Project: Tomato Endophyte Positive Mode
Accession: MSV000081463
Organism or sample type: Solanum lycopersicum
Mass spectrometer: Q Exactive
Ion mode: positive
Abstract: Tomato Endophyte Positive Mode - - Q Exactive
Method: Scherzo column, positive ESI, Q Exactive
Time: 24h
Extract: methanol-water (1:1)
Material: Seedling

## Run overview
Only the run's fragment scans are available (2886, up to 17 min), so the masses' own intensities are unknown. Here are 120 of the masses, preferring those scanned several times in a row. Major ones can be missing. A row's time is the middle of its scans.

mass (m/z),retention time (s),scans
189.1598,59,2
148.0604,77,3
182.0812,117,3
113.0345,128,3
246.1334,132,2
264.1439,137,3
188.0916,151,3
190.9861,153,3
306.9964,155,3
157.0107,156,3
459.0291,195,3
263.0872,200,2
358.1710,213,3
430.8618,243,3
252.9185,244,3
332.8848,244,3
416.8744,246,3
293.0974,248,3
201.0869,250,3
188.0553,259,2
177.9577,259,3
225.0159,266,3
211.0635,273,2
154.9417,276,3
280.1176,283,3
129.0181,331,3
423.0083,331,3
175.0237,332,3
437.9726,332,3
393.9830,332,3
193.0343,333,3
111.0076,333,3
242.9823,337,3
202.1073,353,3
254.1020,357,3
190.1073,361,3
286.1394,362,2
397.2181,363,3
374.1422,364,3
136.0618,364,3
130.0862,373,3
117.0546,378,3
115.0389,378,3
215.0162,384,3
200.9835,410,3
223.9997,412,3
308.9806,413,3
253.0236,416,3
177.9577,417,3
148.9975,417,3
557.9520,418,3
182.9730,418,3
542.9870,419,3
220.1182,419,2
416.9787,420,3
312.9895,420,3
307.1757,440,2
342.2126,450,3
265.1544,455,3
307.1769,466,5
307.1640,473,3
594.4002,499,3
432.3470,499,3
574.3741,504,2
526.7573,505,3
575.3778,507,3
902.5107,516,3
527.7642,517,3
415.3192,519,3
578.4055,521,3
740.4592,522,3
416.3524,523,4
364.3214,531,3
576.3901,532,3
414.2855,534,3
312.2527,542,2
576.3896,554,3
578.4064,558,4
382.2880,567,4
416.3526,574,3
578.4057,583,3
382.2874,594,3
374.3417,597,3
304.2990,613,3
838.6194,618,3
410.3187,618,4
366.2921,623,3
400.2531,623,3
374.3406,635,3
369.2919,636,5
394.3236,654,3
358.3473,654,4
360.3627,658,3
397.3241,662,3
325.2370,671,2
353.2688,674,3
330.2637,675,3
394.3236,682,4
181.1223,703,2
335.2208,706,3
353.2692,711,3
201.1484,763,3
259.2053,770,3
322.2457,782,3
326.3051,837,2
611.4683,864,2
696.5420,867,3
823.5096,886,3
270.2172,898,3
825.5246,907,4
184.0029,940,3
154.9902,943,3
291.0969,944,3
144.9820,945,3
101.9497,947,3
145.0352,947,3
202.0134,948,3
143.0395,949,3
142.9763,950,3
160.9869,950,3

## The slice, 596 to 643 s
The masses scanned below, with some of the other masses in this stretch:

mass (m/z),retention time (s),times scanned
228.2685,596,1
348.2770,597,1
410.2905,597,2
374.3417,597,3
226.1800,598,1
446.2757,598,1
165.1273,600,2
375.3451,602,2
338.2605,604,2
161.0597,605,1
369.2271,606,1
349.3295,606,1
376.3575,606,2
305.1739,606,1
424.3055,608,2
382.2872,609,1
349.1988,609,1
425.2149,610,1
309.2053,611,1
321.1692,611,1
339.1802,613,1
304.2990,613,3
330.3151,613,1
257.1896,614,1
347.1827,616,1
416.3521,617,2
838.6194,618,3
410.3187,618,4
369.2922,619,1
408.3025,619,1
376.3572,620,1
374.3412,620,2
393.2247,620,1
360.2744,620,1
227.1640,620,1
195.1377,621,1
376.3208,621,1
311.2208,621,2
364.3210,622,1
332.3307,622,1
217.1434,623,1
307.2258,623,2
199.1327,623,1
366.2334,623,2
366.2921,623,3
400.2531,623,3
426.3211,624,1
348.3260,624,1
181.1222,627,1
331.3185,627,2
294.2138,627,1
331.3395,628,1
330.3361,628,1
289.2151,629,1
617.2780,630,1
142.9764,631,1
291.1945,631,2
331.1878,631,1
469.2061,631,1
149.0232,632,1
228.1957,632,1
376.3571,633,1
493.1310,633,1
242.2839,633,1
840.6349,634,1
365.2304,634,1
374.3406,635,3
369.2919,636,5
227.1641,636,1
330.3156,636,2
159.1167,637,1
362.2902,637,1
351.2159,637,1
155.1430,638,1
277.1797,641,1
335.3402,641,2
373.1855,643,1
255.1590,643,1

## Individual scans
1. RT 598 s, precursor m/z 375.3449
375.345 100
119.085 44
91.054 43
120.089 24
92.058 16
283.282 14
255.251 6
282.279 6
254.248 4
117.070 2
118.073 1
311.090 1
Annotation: C25H44NO+; most likely C25H43NO as [M+H]+. No structure assigned. The selected precursor is its M+1 isotope peak.

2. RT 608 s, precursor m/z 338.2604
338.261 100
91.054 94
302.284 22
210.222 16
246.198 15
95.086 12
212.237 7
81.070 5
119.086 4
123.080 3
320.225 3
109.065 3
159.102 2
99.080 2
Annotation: Ion formula C21H37ClN+; adduct and structure open. Likely class: Benzene and substituted derivatives.
Fragment ions:
  m/z 338.261 C21H37ClN+ (precursor)
  m/z 302.284 C21H36N+
  m/z 246.198 C14H29ClN+
  m/z 212.237 C14H30N+
  m/z 210.222 C14H28N+
  m/z 119.086 C9H11+
  m/z 95.086 C7H11+
  m/z 91.054 C7H7+
  m/z 81.070 C6H9+

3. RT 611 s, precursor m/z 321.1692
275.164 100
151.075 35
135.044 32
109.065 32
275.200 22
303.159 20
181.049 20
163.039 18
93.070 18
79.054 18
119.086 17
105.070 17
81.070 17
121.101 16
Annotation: Ion formula C18H25O5+; adduct and structure open.
Fragment ions:
  m/z 303.159 C18H23O4+
  m/z 275.164 C17H23O3+
  m/z 181.049 C9H9O4+
  m/z 163.039 C9H7O3+
  m/z 151.075 C9H11O2+
  m/z 135.044 C8H7O2+
  m/z 121.101 C9H13+
  m/z 119.086 C9H11+
  m/z 109.065 C7H9O+
  m/z 105.070 C8H9+
  m/z 93.070 C7H9+
  m/z 81.070 C6H9+
  m/z 79.054 C6H7+

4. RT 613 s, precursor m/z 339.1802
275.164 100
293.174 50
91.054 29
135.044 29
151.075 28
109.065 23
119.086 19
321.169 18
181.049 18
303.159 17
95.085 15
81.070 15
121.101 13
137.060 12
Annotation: Ion formula C18H27O6+; adduct and structure open.
Fragment ions:
  m/z 321.169 C18H25O5+
  m/z 303.159 C18H23O4+
  m/z 293.174 C17H25O4+
  m/z 275.164 C17H23O3+
  m/z 181.049 C9H9O4+
  m/z 151.075 C9H11O2+
  m/z 137.060 C8H9O2+
  m/z 135.044 C8H7O2+
  m/z 121.101 C9H13+
  m/z 119.086 C9H11+
  m/z 109.065 C7H9O+
  m/z 95.085 C7H11+
  m/z 91.054 C7H7+
  m/z 81.070 C6H9+

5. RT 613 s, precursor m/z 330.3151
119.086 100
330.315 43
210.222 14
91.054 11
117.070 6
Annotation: Ion formula C23H40N+; adduct and structure open.
Fragment ions:
  m/z 330.315 C23H40N+ (precursor)
  m/z 210.222 C14H28N+
  m/z 119.086 C9H11+
  m/z 117.070 C9H9+
  m/z 91.054 C7H7+

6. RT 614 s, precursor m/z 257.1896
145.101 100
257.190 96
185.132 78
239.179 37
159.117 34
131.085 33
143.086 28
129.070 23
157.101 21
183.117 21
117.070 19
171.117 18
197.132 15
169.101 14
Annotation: Ion formula C18H25O+; adduct and structure open.
Fragment ions:
  m/z 257.190 C18H25O+ (precursor)
  m/z 239.179 C18H23+
  m/z 197.132 C15H17+
  m/z 185.132 C14H17+
  m/z 183.117 C14H15+
  m/z 171.117 C13H15+
  m/z 169.101 C13H13+
  m/z 159.117 C12H15+
  m/z 157.101 C12H13+
  m/z 145.101 C11H13+
  m/z 143.086 C11H11+
  m/z 131.085 C10H11+
  m/z 129.070 C10H9+
  m/z 117.070 C9H9+

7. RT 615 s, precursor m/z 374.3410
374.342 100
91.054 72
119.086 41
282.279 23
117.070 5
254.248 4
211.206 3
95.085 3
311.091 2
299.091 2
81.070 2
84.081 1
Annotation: Ion formula C25H44NO+; adduct and structure open.
Fragment ions:
  m/z 374.342 C25H44NO+ (precursor)
  m/z 282.279 C18H36NO+
  m/z 254.248 C16H32NO+
  m/z 119.086 C9H11+
  m/z 117.070 C9H9+
  m/z 91.054 C7H7+

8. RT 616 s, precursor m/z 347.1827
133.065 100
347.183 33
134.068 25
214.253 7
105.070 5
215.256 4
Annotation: Ion formula C18H28NaO5+; adduct and structure open. Another ion of the same compound would help confirm this.
Fragment ions:
  m/z 347.183 C18H28NaO5+ (precursor)
  m/z 133.065 C9H9O+
  m/z 105.070 C8H9+

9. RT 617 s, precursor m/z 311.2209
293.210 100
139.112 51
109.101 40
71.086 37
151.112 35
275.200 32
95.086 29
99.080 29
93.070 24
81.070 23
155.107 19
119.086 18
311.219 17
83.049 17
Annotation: Ion formula C18H31O4+; adduct and structure open.
Fragment ions:
  m/z 311.219 C18H31O4+ (precursor)
  m/z 293.210 C18H29O3+
  m/z 275.200 C18H27O2+
  m/z 155.107 C9H15O2+
  m/z 151.112 C10H15O+
  m/z 139.112 C9H15O+
  m/z 119.086 C9H11+
  m/z 109.101 C8H13+
  m/z 99.080 C6H11O+
  m/z 95.086 C7H11+
  m/z 93.070 C7H9+
  m/z 83.049 C5H7O+
  m/z 81.070 C6H9+
  m/z 71.086 C5H11+

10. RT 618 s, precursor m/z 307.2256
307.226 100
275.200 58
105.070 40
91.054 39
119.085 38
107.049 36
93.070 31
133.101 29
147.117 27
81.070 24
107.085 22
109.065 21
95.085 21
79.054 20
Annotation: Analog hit: 8-[3-oxo-2-[(E)-pent-2-enyl]cyclopenten-1-yl]octanoic acid | CCC=CCC1=C(CCCCCCCC(=O)O)CCC1=O | [M+H]+ | delta +14.0157 | +CH2. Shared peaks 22, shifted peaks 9. That gives C19H30O3 ([M+H]+). Treat the relationship as a lead only.
Fragment ions:
  m/z 307.226 C19H31O3+ (precursor)
  m/z 275.200 C18H27O2+
  m/z 147.117 C11H15+
  m/z 133.101 C10H13+
  m/z 119.085 C9H11+
  m/z 109.065 C7H9O+
  m/z 107.085 C8H11+
  m/z 107.049 C7H7O+
  m/z 105.070 C8H9+
  m/z 95.085 C7H11+
  m/z 93.070 C7H9+
  m/z 91.054 C7H7+
  m/z 81.070 C6H9+
  m/z 79.054 C6H7+

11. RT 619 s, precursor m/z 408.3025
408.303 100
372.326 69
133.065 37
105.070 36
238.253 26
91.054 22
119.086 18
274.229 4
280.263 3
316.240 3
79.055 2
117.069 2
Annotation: C25H43ClNO+; most likely C25H42ClNO as [M+H]+. No structure assigned.
Fragment ions:
  m/z 408.303 C25H43ClNO+ (precursor)
  m/z 372.326 C25H42NO+
  m/z 316.240 C18H35ClNO+
  m/z 280.263 C18H34NO+
  m/z 274.229 C16H33ClN+
  m/z 238.253 C16H32N+
  m/z 133.065 C9H9O+
  m/z 119.086 C9H11+
  m/z 105.070 C8H9+
  m/z 91.054 C7H7+

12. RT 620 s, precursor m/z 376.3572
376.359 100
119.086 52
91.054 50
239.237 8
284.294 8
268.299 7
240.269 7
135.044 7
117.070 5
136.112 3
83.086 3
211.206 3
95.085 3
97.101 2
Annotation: Ion formula C25H46NO+; adduct and structure open.
Fragment ions:
  m/z 376.359 C25H46NO+ (precursor)
  m/z 284.294 C18H38NO+
  m/z 268.299 C18H38N+
  m/z 240.269 C16H34N+
  m/z 239.237 C16H31O+
  m/z 211.206 C14H27O+
  m/z 136.112 C9H14N+
  m/z 119.086 C9H11+
  m/z 117.070 C9H9+
  m/z 97.101 C7H13+
  m/z 95.085 C7H11+
  m/z 91.054 C7H7+
  m/z 83.086 C6H11+

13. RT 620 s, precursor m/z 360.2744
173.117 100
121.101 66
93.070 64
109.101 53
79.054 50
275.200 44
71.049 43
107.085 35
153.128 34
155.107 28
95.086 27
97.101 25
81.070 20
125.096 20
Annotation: C19H38NO5+; most likely C19H34O5 as [M+NH4]+. No structure assigned.
Fragment ions:
  m/z 275.200 C18H27O2+
  m/z 173.117 C9H17O3+
  m/z 155.107 C9H15O2+
  m/z 153.128 C10H17O+
  m/z 125.096 C8H13O+
  m/z 121.101 C9H13+
  m/z 109.101 C8H13+
  m/z 107.085 C8H11+
  m/z 97.101 C7H13+
  m/z 95.086 C7H11+
  m/z 93.070 C7H9+
  m/z 81.070 C6H9+
  m/z 79.054 C6H7+
  m/z 71.049 C4H7O+

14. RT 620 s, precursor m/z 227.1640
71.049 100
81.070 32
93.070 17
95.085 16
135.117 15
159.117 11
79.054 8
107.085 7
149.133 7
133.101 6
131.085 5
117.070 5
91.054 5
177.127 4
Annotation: Ion formula C13H23O3+; adduct and structure open. Likely class: Fatty Acyls.
Fragment ions:
  m/z 177.127 C12H17O+
  m/z 159.117 C12H15+
  m/z 149.133 C11H17+
  m/z 135.117 C10H15+
  m/z 133.101 C10H13+
  m/z 131.085 C10H11+
  m/z 117.070 C9H9+
  m/z 107.085 C8H11+
  m/z 95.085 C7H11+
  m/z 93.070 C7H9+
  m/z 91.054 C7H7+
  m/z 81.070 C6H9+
  m/z 79.054 C6H7+
  m/z 71.049 C4H7O+

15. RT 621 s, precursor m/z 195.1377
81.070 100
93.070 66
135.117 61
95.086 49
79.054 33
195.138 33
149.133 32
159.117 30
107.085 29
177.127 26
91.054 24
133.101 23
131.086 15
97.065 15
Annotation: Ion formula C12H19O2+; adduct and structure open.
Fragment ions:
  m/z 195.138 C12H19O2+ (precursor)
  m/z 177.127 C12H17O+
  m/z 159.117 C12H15+
  m/z 149.133 C11H17+
  m/z 135.117 C10H15+
  m/z 133.101 C10H13+
  m/z 131.086 C10H11+
  m/z 107.085 C8H11+
  m/z 97.065 C6H9O+
  m/z 95.086 C7H11+
  m/z 93.070 C7H9+
  m/z 91.054 C7H7+
  m/z 81.070 C6H9+
  m/z 79.054 C6H7+

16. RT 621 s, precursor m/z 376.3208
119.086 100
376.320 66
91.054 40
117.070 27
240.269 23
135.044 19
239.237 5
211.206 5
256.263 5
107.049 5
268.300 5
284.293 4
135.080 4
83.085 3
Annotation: Ion formula C24H42NO2+; adduct and structure open.
Fragment ions:
  m/z 376.320 C24H42NO2+ (precursor)
  m/z 284.293 C18H38NO+
  m/z 268.300 C18H38N+
  m/z 256.263 C16H34NO+
  m/z 240.269 C16H34N+
  m/z 239.237 C16H31O+
  m/z 211.206 C14H27O+
  m/z 135.044 C8H7O2+
  m/z 119.086 C9H11+
  m/z 117.070 C9H9+
  m/z 107.049 C7H7O+
  m/z 91.054 C7H7+

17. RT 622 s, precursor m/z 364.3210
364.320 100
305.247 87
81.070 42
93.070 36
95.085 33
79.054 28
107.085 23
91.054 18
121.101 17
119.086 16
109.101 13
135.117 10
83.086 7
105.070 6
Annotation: C23H42NO2+; most likely C23H42NO2 as [M]+. No structure assigned. Likely class: Organonitrogen compounds.
Fragment ions:
  m/z 364.320 C23H42NO2+ (precursor)
  m/z 305.247 C20H33O2+
  m/z 135.117 C10H15+
  m/z 121.101 C9H13+
  m/z 119.086 C9H11+
  m/z 109.101 C8H13+
  m/z 107.085 C8H11+
  m/z 105.070 C8H9+
  m/z 95.085 C7H11+
  m/z 93.070 C7H9+
  m/z 91.054 C7H7+
  m/z 83.086 C6H11+
  m/z 81.070 C6H9+
  m/z 79.054 C6H7+

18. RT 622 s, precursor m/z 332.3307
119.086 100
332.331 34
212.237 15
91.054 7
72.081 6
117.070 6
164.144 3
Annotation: Ion formula C23H42N+; adduct and structure open. Likely class: Benzene and substituted derivatives.
Fragment ions:
  m/z 332.331 C23H42N+ (precursor)
  m/z 212.237 C14H30N+
  m/z 119.086 C9H11+
  m/z 117.070 C9H9+
  m/z 91.054 C7H7+
  m/z 72.081 C4H10N+

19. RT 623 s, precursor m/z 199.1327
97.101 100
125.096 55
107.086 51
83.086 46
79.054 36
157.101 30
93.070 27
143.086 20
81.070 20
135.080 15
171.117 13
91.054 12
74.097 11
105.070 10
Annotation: Ion formula C11H19O3+; adduct and structure open.
Fragment ions:
  m/z 135.080 C9H11O+
  m/z 125.096 C8H13O+
  m/z 107.086 C8H11+
  m/z 105.070 C8H9+
  m/z 97.101 C7H13+
  m/z 93.070 C7H9+
  m/z 91.054 C7H7+
  m/z 83.086 C6H11+
  m/z 81.070 C6H9+
  m/z 79.054 C6H7+
Structure candidates for C11H20O4 [M+H-H2O]+, most likely first:
  azelaic acid monoethyl ester, CCOC(=O)CCCCCCCC(=O)O, p=0.15
  something else, p=0.85

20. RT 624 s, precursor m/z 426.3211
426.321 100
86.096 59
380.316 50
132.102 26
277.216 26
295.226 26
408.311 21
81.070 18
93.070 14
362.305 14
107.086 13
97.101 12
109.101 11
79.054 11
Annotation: C24H44NO5+; most likely C24H43NO5 as [M+H]+. No structure assigned. Likely class: Carboxylic acids and derivatives.
Fragment ions:
  m/z 426.321 C24H44NO5+ (precursor)
  m/z 408.311 C24H42NO4+
  m/z 380.316 C23H42NO3+
  m/z 362.305 C23H40NO2+
  m/z 295.226 C18H31O3+
  m/z 277.216 C18H29O2+
  m/z 132.102 C6H14NO2+
  m/z 109.101 C8H13+
  m/z 107.086 C8H11+
  m/z 97.101 C7H13+
  m/z 93.070 C7H9+
  m/z 86.096 C5H12N+
  m/z 81.070 C6H9+
  m/z 79.054 C6H7+

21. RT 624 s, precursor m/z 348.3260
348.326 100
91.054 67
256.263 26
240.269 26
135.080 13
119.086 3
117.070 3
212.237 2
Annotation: Ion formula C23H42NO+; adduct and structure open. Likely class: Benzene and substituted derivatives.
Fragment ions:
  m/z 348.326 C23H42NO+ (precursor)
  m/z 256.263 C16H34NO+
  m/z 240.269 C16H34N+
  m/z 135.080 C9H11O+
  m/z 119.086 C9H11+
  m/z 91.054 C7H7+

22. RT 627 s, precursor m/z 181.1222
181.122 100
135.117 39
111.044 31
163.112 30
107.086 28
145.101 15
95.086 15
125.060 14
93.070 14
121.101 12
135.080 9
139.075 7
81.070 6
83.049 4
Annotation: C11H17O2+; most likely C11H16O2 as [M+H]+. No structure assigned.
Fragment ions:
  m/z 181.122 C11H17O2+ (precursor)
  m/z 163.112 C11H15O+
  m/z 145.101 C11H13+
  m/z 139.075 C8H11O2+
  m/z 135.117 C10H15+
  m/z 135.080 C9H11O+
  m/z 125.060 C7H9O2+
  m/z 121.101 C9H13+
  m/z 111.044 C6H7O2+
  m/z 107.086 C8H11+
  m/z 95.086 C7H11+
  m/z 93.070 C7H9+
  m/z 83.049 C5H7O+
  m/z 81.070 C6H9+

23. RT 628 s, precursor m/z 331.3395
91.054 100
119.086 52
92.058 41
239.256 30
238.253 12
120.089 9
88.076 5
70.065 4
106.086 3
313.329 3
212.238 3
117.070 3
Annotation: Best ion formula, uncertain: C20H44NO2+. The selected precursor is its M+1 isotope peak.

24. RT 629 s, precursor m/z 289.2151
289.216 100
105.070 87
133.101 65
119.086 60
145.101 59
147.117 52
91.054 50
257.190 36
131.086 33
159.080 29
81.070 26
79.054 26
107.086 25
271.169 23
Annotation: Ion formula C19H29O2+; adduct and structure open.
Fragment ions:
  m/z 289.216 C19H29O2+ (precursor)
  m/z 257.190 C18H25O+
  m/z 159.080 C11H11O+
  m/z 147.117 C11H15+
  m/z 145.101 C11H13+
  m/z 133.101 C10H13+
  m/z 131.086 C10H11+
  m/z 119.086 C9H11+
  m/z 107.086 C8H11+
  m/z 105.070 C8H9+
  m/z 91.054 C7H7+
  m/z 81.070 C6H9+
  m/z 79.054 C6H7+

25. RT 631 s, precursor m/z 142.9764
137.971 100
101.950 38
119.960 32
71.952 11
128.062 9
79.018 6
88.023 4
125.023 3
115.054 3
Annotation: Likely inorganic or metal-containing ion.

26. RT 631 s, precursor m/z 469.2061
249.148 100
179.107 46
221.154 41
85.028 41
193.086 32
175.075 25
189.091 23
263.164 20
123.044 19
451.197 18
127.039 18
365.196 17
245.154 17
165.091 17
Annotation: Ion formula C23H33O10+; adduct and structure open.
Fragment ions:
  m/z 451.197 C23H31O9+
  m/z 365.196 C20H29O6+
  m/z 263.164 C16H23O3+
  m/z 249.148 C15H21O3+
  m/z 245.154 C16H21O2+
  m/z 221.154 C14H21O2+
  m/z 193.086 C11H13O3+
  m/z 189.091 C12H13O2+
  m/z 179.107 C11H15O2+
  m/z 175.075 C11H11O2+
  m/z 165.091 C10H13O2+
  m/z 127.039 C6H7O3+
  m/z 123.044 C7H7O2+
  m/z 85.028 C4H5O2+

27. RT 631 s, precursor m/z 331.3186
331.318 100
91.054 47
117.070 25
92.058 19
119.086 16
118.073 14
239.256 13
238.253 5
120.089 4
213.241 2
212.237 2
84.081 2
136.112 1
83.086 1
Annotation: Ion formula C23H40N+; adduct and structure open. The selected precursor is its M+1 isotope peak.

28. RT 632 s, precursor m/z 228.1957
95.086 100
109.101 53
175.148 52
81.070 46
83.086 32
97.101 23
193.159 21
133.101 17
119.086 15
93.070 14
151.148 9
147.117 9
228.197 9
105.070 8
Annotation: Ion formula C13H26NO2+; adduct and structure open.
Fragment ions:
  m/z 228.197 C13H26NO2+ (precursor)
  m/z 193.159 C13H21O+
  m/z 175.148 C13H19+
  m/z 151.148 C11H19+
  m/z 147.117 C11H15+
  m/z 133.101 C10H13+
  m/z 119.086 C9H11+
  m/z 109.101 C8H13+
  m/z 105.070 C8H9+
  m/z 97.101 C7H13+
  m/z 95.086 C7H11+
  m/z 93.070 C7H9+
  m/z 83.086 C6H11+
  m/z 81.070 C6H9+

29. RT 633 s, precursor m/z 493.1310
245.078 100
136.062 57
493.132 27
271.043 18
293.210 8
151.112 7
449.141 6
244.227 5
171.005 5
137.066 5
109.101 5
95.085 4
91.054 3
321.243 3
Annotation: C21H26NaO12+; most likely C21H26O12 as [M+Na]+. No structure assigned.
Fragment ions:
  m/z 493.132 C21H26NaO12+ (precursor)
  m/z 449.141 C20H26NaO10+
  m/z 271.043 C9H12NaO8+
  m/z 245.078 C12H14NaO4+
  m/z 151.112 C10H15O+
  m/z 109.101 C8H13+
  m/z 95.085 C7H11+
Structure candidates for C21H26O12 [M+Na]+, most likely first:
  CCCCOC(=O)c1ccccc1C(=O)OC1OC(COC(=O)CC(=O)O)C(O)C(O)C1O (in silico), p=0.14
  something else, p=0.86

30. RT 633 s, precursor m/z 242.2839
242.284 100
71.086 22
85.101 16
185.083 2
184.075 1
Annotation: Ion formula C16H36N+; adduct and structure open. Likely class: Organonitrogen compounds.
Fragment ions:
  m/z 242.284 C16H36N+ (precursor)
  m/z 85.101 C6H13+
  m/z 71.086 C5H11+

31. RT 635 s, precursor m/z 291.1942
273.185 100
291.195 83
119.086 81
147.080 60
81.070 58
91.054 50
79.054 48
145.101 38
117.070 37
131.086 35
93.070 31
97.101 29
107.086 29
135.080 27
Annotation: Ion formula C18H27O3+; adduct and structure open.
Fragment ions:
  m/z 291.195 C18H27O3+ (precursor)
  m/z 273.185 C18H25O2+
  m/z 147.080 C10H11O+
  m/z 145.101 C11H13+
  m/z 135.080 C9H11O+
  m/z 131.086 C10H11+
  m/z 119.086 C9H11+
  m/z 117.070 C9H9+
  m/z 107.086 C8H11+
  m/z 97.101 C7H13+
  m/z 93.070 C7H9+
  m/z 91.054 C7H7+
  m/z 81.070 C6H9+
  m/z 79.054 C6H7+

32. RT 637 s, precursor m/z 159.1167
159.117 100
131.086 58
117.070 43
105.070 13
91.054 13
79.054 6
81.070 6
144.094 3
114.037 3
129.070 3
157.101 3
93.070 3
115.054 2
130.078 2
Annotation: Ion formula C12H15+; adduct and structure open.
Fragment ions:
  m/z 159.117 C12H15+ (precursor)
  m/z 131.086 C10H11+
  m/z 129.070 C10H9+
  m/z 117.070 C9H9+
  m/z 105.070 C8H9+
  m/z 93.070 C7H9+
  m/z 91.054 C7H7+
  m/z 81.070 C6H9+
  m/z 79.054 C6H7+

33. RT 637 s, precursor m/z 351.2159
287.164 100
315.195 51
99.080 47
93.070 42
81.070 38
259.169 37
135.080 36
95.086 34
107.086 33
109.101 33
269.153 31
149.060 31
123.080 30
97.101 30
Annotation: Ion formula C20H31O5+; adduct and structure open.
Fragment ions:
  m/z 315.195 C20H27O3+
  m/z 287.164 C18H23O3+
  m/z 269.153 C18H21O2+
  m/z 259.169 C17H23O2+
  m/z 149.060 C9H9O2+
  m/z 135.080 C9H11O+
  m/z 123.080 C8H11O+
  m/z 109.101 C8H13+
  m/z 107.086 C8H11+
  m/z 99.080 C6H11O+
  m/z 97.101 C7H13+
  m/z 95.086 C7H11+
  m/z 93.070 C7H9+
  m/z 81.070 C6H9+

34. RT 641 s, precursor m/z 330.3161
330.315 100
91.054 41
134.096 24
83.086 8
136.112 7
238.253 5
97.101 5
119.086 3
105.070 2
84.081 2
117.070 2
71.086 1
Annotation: C23H40N+; most likely C23H40N as [M]+. No structure assigned.
Fragment ions:
  m/z 330.315 C23H40N+ (precursor)
  m/z 238.253 C16H32N+
  m/z 136.112 C9H14N+
  m/z 134.096 C9H12N+
  m/z 119.086 C9H11+
  m/z 117.070 C9H9+
  m/z 105.070 C8H9+
  m/z 97.101 C7H13+
  m/z 91.054 C7H7+
  m/z 84.081 C5H10N+
  m/z 83.086 C6H11+
Structure candidates for C23H40N [M]+, most likely first:
  CCCCCCCCCCCC=CC[N+](C)(C)Cc1ccccc1 (in silico), p=0.16
  something else, p=0.84

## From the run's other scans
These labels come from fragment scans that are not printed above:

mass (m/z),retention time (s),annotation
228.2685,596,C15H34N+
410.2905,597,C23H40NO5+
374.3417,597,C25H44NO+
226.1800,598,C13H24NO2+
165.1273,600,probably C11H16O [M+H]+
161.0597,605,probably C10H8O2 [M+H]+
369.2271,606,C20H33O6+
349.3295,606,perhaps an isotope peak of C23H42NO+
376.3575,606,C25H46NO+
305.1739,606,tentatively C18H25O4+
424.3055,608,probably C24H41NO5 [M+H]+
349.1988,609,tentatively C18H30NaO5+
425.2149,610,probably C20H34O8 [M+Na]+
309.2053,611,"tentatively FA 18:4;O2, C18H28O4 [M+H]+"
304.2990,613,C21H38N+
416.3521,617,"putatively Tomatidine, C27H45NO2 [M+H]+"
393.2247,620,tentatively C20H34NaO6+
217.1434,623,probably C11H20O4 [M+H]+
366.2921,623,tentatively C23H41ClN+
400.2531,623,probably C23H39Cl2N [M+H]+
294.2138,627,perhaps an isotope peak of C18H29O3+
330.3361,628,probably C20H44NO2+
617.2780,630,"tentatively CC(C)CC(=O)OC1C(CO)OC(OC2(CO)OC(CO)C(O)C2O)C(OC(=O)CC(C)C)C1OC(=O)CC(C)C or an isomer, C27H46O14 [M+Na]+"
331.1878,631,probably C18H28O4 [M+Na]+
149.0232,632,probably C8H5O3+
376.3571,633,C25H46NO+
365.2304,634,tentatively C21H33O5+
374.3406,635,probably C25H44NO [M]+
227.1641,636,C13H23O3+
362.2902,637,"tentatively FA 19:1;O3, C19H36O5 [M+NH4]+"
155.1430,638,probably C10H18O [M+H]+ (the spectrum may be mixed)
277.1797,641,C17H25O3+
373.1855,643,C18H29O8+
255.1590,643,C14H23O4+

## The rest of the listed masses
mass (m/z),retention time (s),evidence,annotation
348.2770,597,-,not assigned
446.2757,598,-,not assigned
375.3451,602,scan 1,perhaps an isotope peak of C25H44NO+
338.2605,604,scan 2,C21H37ClN+
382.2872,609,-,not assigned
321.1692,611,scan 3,C18H25O5+
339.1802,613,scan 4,C18H27O6+
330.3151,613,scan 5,C23H40N+
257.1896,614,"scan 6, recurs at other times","C18H25O+ (perhaps background, or a peak's tail)"
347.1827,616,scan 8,probably C18H28NaO5+
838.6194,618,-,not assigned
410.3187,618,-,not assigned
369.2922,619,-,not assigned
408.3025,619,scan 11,probably C25H42ClNO [M+H]+
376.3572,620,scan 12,C25H46NO+
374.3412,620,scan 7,C25H44NO+
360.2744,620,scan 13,probably C19H34O5 [M+NH4]+
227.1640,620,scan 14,C13H23O3+
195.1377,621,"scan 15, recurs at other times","C12H19O2+ (perhaps background, or a peak's tail)"
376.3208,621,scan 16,C24H42NO2+
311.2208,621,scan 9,C18H31O4+
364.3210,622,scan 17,probably C23H42NO2 [M]+
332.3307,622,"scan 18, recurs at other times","C23H42N+ (perhaps background, or a peak's tail)"
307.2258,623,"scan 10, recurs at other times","probably C19H30O3 [M+H]+ (perhaps background, or a peak's tail)"
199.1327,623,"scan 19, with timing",probably [M+H-H2O]+ of the molecule that gives 217.1434 (C11H20O4)
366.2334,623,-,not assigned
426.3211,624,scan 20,probably C24H43NO5 [M+H]+
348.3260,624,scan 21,C23H42NO+
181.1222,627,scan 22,probably C11H16O2 [M+H]+
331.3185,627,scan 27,perhaps an isotope peak of C23H40N+
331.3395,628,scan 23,perhaps an isotope peak of C20H44NO2+
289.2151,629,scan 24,C19H29O2+
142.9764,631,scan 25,probably an inorganic or metal-containing ion
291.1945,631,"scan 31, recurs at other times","C18H27O3+ (perhaps background, or a peak's tail)"
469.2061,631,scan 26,C23H33O10+
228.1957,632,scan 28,C13H26NO2+
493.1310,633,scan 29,probably C21H26O12 [M+Na]+
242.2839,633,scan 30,C16H36N+
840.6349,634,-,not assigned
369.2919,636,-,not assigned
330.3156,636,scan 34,probably C23H40N [M]+
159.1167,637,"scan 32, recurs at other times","C12H15+ (perhaps background, or a peak's tail)"
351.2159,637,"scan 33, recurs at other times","C20H31O5+ (perhaps background, or a peak's tail)"
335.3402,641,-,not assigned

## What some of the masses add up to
- At 623 s, 2 masses probably come from one molecule, C11H20O4: 217.1434 [M+H]+ and 199.1327 [M+H-H2O]+.